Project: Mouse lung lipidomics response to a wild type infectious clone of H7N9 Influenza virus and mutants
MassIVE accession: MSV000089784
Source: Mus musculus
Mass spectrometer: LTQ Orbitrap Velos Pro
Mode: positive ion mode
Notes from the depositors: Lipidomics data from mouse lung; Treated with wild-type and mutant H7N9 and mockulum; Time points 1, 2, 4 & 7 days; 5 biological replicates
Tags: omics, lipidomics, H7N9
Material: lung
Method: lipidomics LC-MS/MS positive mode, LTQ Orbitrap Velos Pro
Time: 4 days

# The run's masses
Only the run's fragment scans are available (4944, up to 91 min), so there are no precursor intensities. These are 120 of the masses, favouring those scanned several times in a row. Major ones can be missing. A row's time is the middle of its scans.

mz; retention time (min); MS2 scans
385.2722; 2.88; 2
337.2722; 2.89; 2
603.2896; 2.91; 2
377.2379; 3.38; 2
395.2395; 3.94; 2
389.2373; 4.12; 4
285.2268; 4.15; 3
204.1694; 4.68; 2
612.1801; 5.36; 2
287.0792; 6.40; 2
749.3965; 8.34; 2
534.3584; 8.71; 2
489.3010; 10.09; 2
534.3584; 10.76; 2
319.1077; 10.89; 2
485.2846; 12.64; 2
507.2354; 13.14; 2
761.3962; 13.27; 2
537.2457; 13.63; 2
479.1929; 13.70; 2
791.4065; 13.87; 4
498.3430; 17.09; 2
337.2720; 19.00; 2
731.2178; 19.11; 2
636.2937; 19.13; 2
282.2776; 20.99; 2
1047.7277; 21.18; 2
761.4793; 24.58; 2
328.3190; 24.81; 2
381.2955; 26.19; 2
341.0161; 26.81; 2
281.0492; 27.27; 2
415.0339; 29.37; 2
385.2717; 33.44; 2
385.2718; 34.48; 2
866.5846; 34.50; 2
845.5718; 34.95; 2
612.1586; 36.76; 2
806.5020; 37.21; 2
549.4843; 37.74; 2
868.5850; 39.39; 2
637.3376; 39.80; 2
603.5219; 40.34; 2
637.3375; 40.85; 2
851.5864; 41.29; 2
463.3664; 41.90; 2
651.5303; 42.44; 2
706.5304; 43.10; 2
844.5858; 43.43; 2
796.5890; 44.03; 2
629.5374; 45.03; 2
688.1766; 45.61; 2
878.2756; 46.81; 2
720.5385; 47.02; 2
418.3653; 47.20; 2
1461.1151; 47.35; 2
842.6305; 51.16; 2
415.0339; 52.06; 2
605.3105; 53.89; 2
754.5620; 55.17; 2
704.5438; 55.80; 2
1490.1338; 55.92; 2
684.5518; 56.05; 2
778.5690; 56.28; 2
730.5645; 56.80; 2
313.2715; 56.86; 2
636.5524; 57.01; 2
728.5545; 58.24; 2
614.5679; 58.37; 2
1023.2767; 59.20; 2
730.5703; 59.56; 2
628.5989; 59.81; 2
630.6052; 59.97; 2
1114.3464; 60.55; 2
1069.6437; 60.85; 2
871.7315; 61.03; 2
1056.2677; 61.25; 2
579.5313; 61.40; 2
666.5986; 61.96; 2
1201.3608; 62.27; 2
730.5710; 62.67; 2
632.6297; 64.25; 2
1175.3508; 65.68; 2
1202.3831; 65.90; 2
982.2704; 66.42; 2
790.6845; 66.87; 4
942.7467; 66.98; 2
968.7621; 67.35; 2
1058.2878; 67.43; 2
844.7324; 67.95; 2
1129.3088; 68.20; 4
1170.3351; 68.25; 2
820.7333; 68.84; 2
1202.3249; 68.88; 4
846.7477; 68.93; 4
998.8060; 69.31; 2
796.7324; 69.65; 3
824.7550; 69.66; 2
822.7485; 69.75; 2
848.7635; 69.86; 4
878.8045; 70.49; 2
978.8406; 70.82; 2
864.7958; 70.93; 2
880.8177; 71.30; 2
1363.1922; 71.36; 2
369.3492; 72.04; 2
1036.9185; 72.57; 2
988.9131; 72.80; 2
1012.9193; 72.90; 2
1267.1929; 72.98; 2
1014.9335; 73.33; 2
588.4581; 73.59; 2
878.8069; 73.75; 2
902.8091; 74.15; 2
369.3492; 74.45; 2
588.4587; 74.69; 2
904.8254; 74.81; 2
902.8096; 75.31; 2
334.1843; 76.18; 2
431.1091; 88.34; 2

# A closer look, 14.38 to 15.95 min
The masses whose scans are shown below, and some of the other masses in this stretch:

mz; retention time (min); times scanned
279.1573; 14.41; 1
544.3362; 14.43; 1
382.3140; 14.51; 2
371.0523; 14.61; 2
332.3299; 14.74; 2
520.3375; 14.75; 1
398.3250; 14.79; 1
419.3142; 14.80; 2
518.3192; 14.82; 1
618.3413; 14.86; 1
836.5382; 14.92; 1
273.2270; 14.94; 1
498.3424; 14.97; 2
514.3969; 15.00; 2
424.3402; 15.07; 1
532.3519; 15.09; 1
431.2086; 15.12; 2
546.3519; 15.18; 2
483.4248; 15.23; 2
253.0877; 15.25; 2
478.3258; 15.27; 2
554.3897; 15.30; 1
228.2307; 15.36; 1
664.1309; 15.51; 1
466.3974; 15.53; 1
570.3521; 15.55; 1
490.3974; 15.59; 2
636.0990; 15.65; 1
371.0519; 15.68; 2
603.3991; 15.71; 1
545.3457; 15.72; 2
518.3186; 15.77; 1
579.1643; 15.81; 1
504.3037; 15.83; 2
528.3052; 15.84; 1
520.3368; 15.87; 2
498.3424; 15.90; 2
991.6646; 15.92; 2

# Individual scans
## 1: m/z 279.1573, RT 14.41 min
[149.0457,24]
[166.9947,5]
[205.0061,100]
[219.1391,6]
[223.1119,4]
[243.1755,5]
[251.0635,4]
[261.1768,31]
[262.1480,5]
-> Ion formula C16H23O4+; adduct and structure open. This scan alone may not settle the call. Some main peaks are unassigned, so the spectrum may be mixed.

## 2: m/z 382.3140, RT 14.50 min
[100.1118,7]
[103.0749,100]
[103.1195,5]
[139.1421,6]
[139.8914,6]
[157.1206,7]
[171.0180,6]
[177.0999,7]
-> Low-mass fragments fit 103.0749 C5H11O2+, 100.1118 C6H14N+.

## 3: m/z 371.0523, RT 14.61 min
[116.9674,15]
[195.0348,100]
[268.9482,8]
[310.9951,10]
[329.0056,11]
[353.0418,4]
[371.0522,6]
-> Likely metal adduct ion.

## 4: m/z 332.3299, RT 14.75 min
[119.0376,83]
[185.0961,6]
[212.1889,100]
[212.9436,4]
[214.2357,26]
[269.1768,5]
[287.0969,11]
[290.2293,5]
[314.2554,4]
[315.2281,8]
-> Ion formula C23H42N+; adduct and structure open. This scan alone may not settle the call. Some main peaks are unassigned, so the spectrum may be mixed.

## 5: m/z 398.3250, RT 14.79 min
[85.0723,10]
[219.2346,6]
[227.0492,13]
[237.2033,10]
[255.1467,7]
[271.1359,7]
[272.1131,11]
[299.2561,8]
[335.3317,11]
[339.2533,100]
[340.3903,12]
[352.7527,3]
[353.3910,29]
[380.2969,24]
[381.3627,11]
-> Ion formula probably C23H44NO4+. This scan alone may not settle the call.

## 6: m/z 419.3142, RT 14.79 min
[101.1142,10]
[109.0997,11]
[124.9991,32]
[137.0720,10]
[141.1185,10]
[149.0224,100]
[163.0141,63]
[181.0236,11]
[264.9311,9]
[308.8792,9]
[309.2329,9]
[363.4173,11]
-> Ion formula probably C26H43O4+. This scan alone may not settle the call.

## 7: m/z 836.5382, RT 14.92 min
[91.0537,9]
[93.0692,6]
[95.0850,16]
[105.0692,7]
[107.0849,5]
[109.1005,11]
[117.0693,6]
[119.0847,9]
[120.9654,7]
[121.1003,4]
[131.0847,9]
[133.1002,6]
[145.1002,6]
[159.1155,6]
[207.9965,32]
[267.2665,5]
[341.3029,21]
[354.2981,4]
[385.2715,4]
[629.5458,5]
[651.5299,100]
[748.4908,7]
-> Fragments are those of a phosphatidylserine. Mass fits PS 40:6, C46H78NO10P, as [M+H]+.
Assigned peaks: m/z 629.5458 C41H73O4+; m/z 385.2715 C25H37O3+; m/z 354.2981 C21H40NO3+; m/z 341.3029 C21H41O3+; m/z 267.2665 C18H35O+; m/z 159.1155 C12H15+; m/z 145.1002 C11H13+; m/z 133.1002 C10H13+; m/z 131.0847 C10H11+; m/z 121.1003 C9H13+; m/z 119.0847 C9H11+; m/z 117.0693 C9H9+; m/z 109.1005 C8H13+; m/z 107.0849 C8H11+; m/z 105.0692 C8H9+; m/z 95.0850 C7H11+; m/z 93.0692 C7H9+; m/z 91.0537 C7H7+

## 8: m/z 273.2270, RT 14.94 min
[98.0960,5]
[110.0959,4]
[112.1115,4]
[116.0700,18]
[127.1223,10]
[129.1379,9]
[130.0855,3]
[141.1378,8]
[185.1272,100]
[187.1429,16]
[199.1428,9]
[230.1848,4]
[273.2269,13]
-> Ion C13H29N4O2+, likely [M+H]+ of C13H28N4O2; structure open.
Assigned peaks: m/z 273.2269 precursor; m/z 199.1428 C10H19N2O2+ loss of C3H10N2; m/z 187.1429 C9H19N2O2+ loss of C4H10N2; m/z 185.1272 C9H17N2O2+ loss of C4H12N2; m/z 141.1378 C8H17N2+ loss of C5H12N2O2; m/z 129.1379 C7H17N2+ loss of C6H12N2O2; m/z 127.1223 C7H15N2+ loss of C6H14N2O2; m/z 116.0700 C5H10NO2+ loss of C8H19N3; m/z 112.1115 C7H14N+ loss of C6H15N3O2; m/z 98.0960 C6H12N+ loss of C7H17N3O2

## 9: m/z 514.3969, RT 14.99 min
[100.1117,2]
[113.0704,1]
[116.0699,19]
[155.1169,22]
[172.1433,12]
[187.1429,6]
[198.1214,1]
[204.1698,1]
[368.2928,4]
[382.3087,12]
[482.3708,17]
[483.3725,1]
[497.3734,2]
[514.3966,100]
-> Ion formula probably C31H52N3O3+.
Assigned peaks: m/z 514.3966 precursor; m/z 482.3708 C30H48N3O2+ loss of CH4O; m/z 382.3087 C26H40NO+ loss of C5H12N2O2; m/z 368.2928 C25H38NO+ loss of C6H14N2O2; m/z 204.1698 C9H22N3O2+; m/z 187.1429 C9H19N2O2+; m/z 172.1433 C8H18N3O+; m/z 155.1169 C8H15N2O+; m/z 116.0699 C5H10NO2+; m/z 113.0704 C5H9N2O+; m/z 100.1117 C6H14N+

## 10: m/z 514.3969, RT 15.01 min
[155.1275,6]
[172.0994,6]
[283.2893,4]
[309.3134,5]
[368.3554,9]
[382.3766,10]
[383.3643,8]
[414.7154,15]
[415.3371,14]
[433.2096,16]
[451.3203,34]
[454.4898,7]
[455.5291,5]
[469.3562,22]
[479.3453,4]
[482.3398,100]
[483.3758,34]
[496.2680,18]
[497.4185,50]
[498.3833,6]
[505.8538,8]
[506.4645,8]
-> Ion formula probably C31H52N3O3+. This scan alone may not settle the call.

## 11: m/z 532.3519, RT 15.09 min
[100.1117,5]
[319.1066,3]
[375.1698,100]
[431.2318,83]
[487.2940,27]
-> Neutral losses: C2H7N to 487.2940. Low-mass fragments fit 100.1117 C6H14N+. Ranked ion formulas (unconfirmed): C31H51NO4P+, score 0.39.

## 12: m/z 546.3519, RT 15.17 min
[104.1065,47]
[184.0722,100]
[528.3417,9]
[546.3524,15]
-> Level 3: LPC 20:3 | C28H52NO7P | [M+H]+. Double-bond position and branching are not determined.
Assigned peaks: m/z 546.3524 precursor; m/z 528.3417 C28H51NO6P+ loss of H2O; m/z 184.0722 C5H15NO4P+; m/z 104.1065 C5H14NO+

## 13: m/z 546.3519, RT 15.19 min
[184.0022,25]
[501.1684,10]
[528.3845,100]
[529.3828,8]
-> Ion formula C28H53NO7P+; adduct and structure open. This scan alone may not settle the call. Some main peaks are unassigned, so the spectrum may be mixed.

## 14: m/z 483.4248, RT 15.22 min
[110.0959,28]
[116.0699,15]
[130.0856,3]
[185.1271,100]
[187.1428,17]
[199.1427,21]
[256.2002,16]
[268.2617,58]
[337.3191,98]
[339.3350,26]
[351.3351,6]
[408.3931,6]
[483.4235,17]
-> Low-mass fragments fit 116.0699 C5H10NO2+, 110.0959 C7H12N+. Ranked ion formulas (unconfirmed): C27H55N4O3+, score 0.10.

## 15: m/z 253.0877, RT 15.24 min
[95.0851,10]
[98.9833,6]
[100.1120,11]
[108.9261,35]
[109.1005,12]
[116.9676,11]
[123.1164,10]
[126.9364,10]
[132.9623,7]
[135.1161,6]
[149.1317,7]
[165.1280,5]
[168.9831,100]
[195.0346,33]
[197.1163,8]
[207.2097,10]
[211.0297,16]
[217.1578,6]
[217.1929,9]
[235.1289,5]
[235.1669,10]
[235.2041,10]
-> Low-mass fragments fit 149.1317 C11H17+, 135.1161 C10H15+, 123.1164 C9H15+, 109.1005 C8H13+, 95.0851 C7H11+.

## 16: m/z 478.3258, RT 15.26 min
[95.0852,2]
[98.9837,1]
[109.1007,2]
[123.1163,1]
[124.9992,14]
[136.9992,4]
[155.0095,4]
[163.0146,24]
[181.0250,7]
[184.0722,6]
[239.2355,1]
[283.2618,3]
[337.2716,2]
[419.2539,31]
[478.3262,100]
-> Likely the lipid LPC O-16:2 (C24H48NO6P, [M+H]+).
Assigned peaks: m/z 478.3262 precursor; m/z 419.2539 C21H40O6P+ loss of C3H9N; m/z 337.2716 C21H37O3+; m/z 283.2618 C18H35O2+ loss of C6H14NO4P; m/z 239.2355 C16H31O+; m/z 184.0722 C5H15NO4P+; m/z 181.0250 C5H10O5P+; m/z 163.0146 C5H8O4P+; m/z 155.0095 C3H8O5P+; m/z 136.9992 C3H6O4P+; m/z 124.9992 C2H6O4P+; m/z 109.1007 C8H13+; m/z 95.0852 C7H11+

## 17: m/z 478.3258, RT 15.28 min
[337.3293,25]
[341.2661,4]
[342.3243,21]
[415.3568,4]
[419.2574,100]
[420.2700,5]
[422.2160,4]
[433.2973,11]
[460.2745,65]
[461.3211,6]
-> Ion formula C24H49NO6P+; adduct and structure open. This scan alone may not settle the call.

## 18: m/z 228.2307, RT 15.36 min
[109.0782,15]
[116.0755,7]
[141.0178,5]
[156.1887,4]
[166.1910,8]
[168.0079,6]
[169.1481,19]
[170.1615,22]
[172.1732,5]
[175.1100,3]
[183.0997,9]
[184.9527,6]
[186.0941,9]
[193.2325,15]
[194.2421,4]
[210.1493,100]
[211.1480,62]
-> Ion formula probably C14H30NO+. Some main peaks are unassigned, so the spectrum may be mixed.

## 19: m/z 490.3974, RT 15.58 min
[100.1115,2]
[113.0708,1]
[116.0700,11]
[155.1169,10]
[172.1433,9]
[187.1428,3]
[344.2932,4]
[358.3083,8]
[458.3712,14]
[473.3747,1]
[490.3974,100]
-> Ion formula probably C29H52N3O3+.
Assigned peaks: m/z 490.3974 precursor; m/z 458.3712 C28H48N3O2+ loss of CH4O; m/z 358.3083 C24H40NO+ loss of C5H12N2O2; m/z 344.2932 C23H38NO+ loss of C6H14N2O2; m/z 187.1428 C9H19N2O2+; m/z 172.1433 C8H18N3O+; m/z 155.1169 C8H15N2O+; m/z 116.0700 C5H10NO2+; m/z 100.1115 C6H14N+

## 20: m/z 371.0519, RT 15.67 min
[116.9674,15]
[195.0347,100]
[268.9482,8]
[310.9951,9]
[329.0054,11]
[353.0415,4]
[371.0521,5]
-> Likely metal adduct ion.

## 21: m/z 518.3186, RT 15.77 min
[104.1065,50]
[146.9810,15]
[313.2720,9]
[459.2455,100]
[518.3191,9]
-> Lipid LPC 16:0 (C24H50NO7P, [M+Na]+); chains and positions are not fixed.
Assigned peaks: m/z 518.3191 precursor; m/z 459.2455 C21H41NaO7P+ loss of C3H9N; m/z 313.2720 C19H37O3+; m/z 146.9810 C2H5NaO4P+; m/z 104.1065 C5H14NO+

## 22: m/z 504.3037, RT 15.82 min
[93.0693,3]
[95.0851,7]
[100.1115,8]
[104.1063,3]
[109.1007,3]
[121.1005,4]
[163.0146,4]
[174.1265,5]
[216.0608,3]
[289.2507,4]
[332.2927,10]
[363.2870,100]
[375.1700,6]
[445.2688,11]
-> Fragments are those of a lysophosphatidylethanolamine. Mass fits LPE 20:3, C25H46NO7P, as [M+H]+.
Assigned peaks: m/z 445.2688 C23H42O6P+ loss of C2H5NO; m/z 363.2870 C23H39O3+ loss of C2H8NO4P; m/z 332.2927 C22H38NO+ loss of C3H9O6P; m/z 174.1265 C12H16N+; m/z 163.0146 C5H8O4P+; m/z 121.1005 C9H13+; m/z 100.1115 C6H14N+; m/z 95.0851 C7H11+

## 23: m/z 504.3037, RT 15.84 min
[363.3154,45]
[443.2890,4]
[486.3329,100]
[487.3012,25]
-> Ion formula C25H47NO7P+; adduct and structure open. This scan alone may not settle the call. Some main peaks are unassigned, so the spectrum may be mixed.

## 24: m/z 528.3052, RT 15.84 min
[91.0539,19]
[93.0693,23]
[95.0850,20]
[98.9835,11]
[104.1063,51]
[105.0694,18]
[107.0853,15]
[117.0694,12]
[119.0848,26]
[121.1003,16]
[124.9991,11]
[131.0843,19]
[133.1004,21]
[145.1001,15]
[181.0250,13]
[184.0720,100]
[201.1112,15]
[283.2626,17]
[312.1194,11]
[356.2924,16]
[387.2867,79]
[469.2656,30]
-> Ion formula C27H47NO7P+; adduct and structure open.
Assigned peaks: m/z 387.2867 C25H39O3+ loss of C2H8NO4P; m/z 356.2924 C24H38NO+ loss of C3H9O6P; m/z 312.1194 C11H23NO7P+; m/z 283.2626 C18H35O2+; m/z 201.1112 C10H17O4+; m/z 184.0720 C5H15NO4P+; m/z 181.0250 C5H10O5P+; m/z 145.1001 C11H13+; m/z 133.1004 C10H13+; m/z 131.0843 C10H11+; m/z 124.9991 C2H6O4P+; m/z 121.1003 C9H13+; m/z 119.0848 C9H11+; m/z 117.0694 C9H9+; m/z 107.0853 C8H11+; m/z 105.0694 C8H9+; m/z 104.1063 C5H14NO+; m/z 98.9835 H4O4P+; m/z 95.0850 C7H11+; m/z 93.0693 C7H9+; m/z 91.0539 C7H7+

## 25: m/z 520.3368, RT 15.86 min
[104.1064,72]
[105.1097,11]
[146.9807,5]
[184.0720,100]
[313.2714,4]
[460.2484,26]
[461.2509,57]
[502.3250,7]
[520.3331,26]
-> Likely the lipid LPC 18:2 (C26H50NO7P, [M+H]+).
Assigned peaks: m/z 520.3331 precursor; m/z 502.3250 C26H49NO6P+ loss of H2O; m/z 184.0720 C5H15NO4P+; m/z 104.1064 C5H14NO+

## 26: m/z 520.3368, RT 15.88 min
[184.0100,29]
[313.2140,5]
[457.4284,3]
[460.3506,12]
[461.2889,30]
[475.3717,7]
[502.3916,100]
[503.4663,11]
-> Ion formula C26H51NO7P+; adduct and structure open. This scan alone may not settle the call. Some main peaks are unassigned, so the spectrum may be mixed.

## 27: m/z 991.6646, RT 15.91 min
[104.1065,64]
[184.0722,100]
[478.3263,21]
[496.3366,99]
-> Ion formula C48H101N2O14P2+; adduct and structure open.
Assigned peaks: m/z 496.3366 C24H51NO7P+; m/z 478.3263 C24H49NO6P+; m/z 184.0722 C5H15NO4P+; m/z 104.1065 C5H14NO+

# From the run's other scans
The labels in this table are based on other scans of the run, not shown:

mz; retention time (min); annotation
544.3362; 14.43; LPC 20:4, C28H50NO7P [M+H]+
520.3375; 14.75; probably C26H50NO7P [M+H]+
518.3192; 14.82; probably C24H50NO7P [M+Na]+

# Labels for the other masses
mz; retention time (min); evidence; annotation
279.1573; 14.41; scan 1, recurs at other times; probably C16H23O4+ (the spectrum may be mixed) (perhaps background, or a peak's tail)
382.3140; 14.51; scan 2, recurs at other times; unknown (perhaps background, or a peak's tail)
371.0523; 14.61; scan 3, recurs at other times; probably a metal adduct ion (perhaps background, or a peak's tail)
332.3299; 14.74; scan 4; probably C23H42N+ (the spectrum may be mixed)
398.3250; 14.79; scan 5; tentatively C23H44NO4+
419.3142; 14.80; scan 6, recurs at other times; tentatively C26H43O4+ (perhaps background, or a peak's tail)
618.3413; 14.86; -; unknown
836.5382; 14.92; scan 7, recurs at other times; PS 40:6, C46H78NO10P [M+H]+ (perhaps background, or a peak's tail)
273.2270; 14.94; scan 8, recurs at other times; probably C13H28N4O2 [M+H]+ (perhaps background, or a peak's tail)
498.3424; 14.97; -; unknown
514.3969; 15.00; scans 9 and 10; tentatively C31H52N3O3+
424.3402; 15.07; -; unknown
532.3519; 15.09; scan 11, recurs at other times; unknown (perhaps background, or a peak's tail)
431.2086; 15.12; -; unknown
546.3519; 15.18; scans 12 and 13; LPC 20:3, C28H52NO7P [M+H]+
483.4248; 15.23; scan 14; unknown
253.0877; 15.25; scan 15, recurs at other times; unknown (perhaps background, or a peak's tail)
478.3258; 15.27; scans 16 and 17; likely LPC O-16:2, C24H48NO6P [M+H]+
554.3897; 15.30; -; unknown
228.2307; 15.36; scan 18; tentatively C14H30NO+ (the spectrum may be mixed)
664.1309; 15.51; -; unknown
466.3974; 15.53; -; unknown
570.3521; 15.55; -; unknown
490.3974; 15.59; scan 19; tentatively C29H52N3O3+
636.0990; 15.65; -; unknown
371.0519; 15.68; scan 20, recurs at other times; probably a metal adduct ion (perhaps background, or a peak's tail)
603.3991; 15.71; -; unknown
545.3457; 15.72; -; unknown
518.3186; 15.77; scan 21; LPC 16:0, C24H50NO7P [M+Na]+
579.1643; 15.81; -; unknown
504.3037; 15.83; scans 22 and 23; LPE 20:3, C25H46NO7P [M+H]+
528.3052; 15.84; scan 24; C27H47NO7P+
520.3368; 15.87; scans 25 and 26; likely LPC 18:2, C26H50NO7P [M+H]+
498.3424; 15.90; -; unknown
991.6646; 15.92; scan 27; C48H101N2O14P2+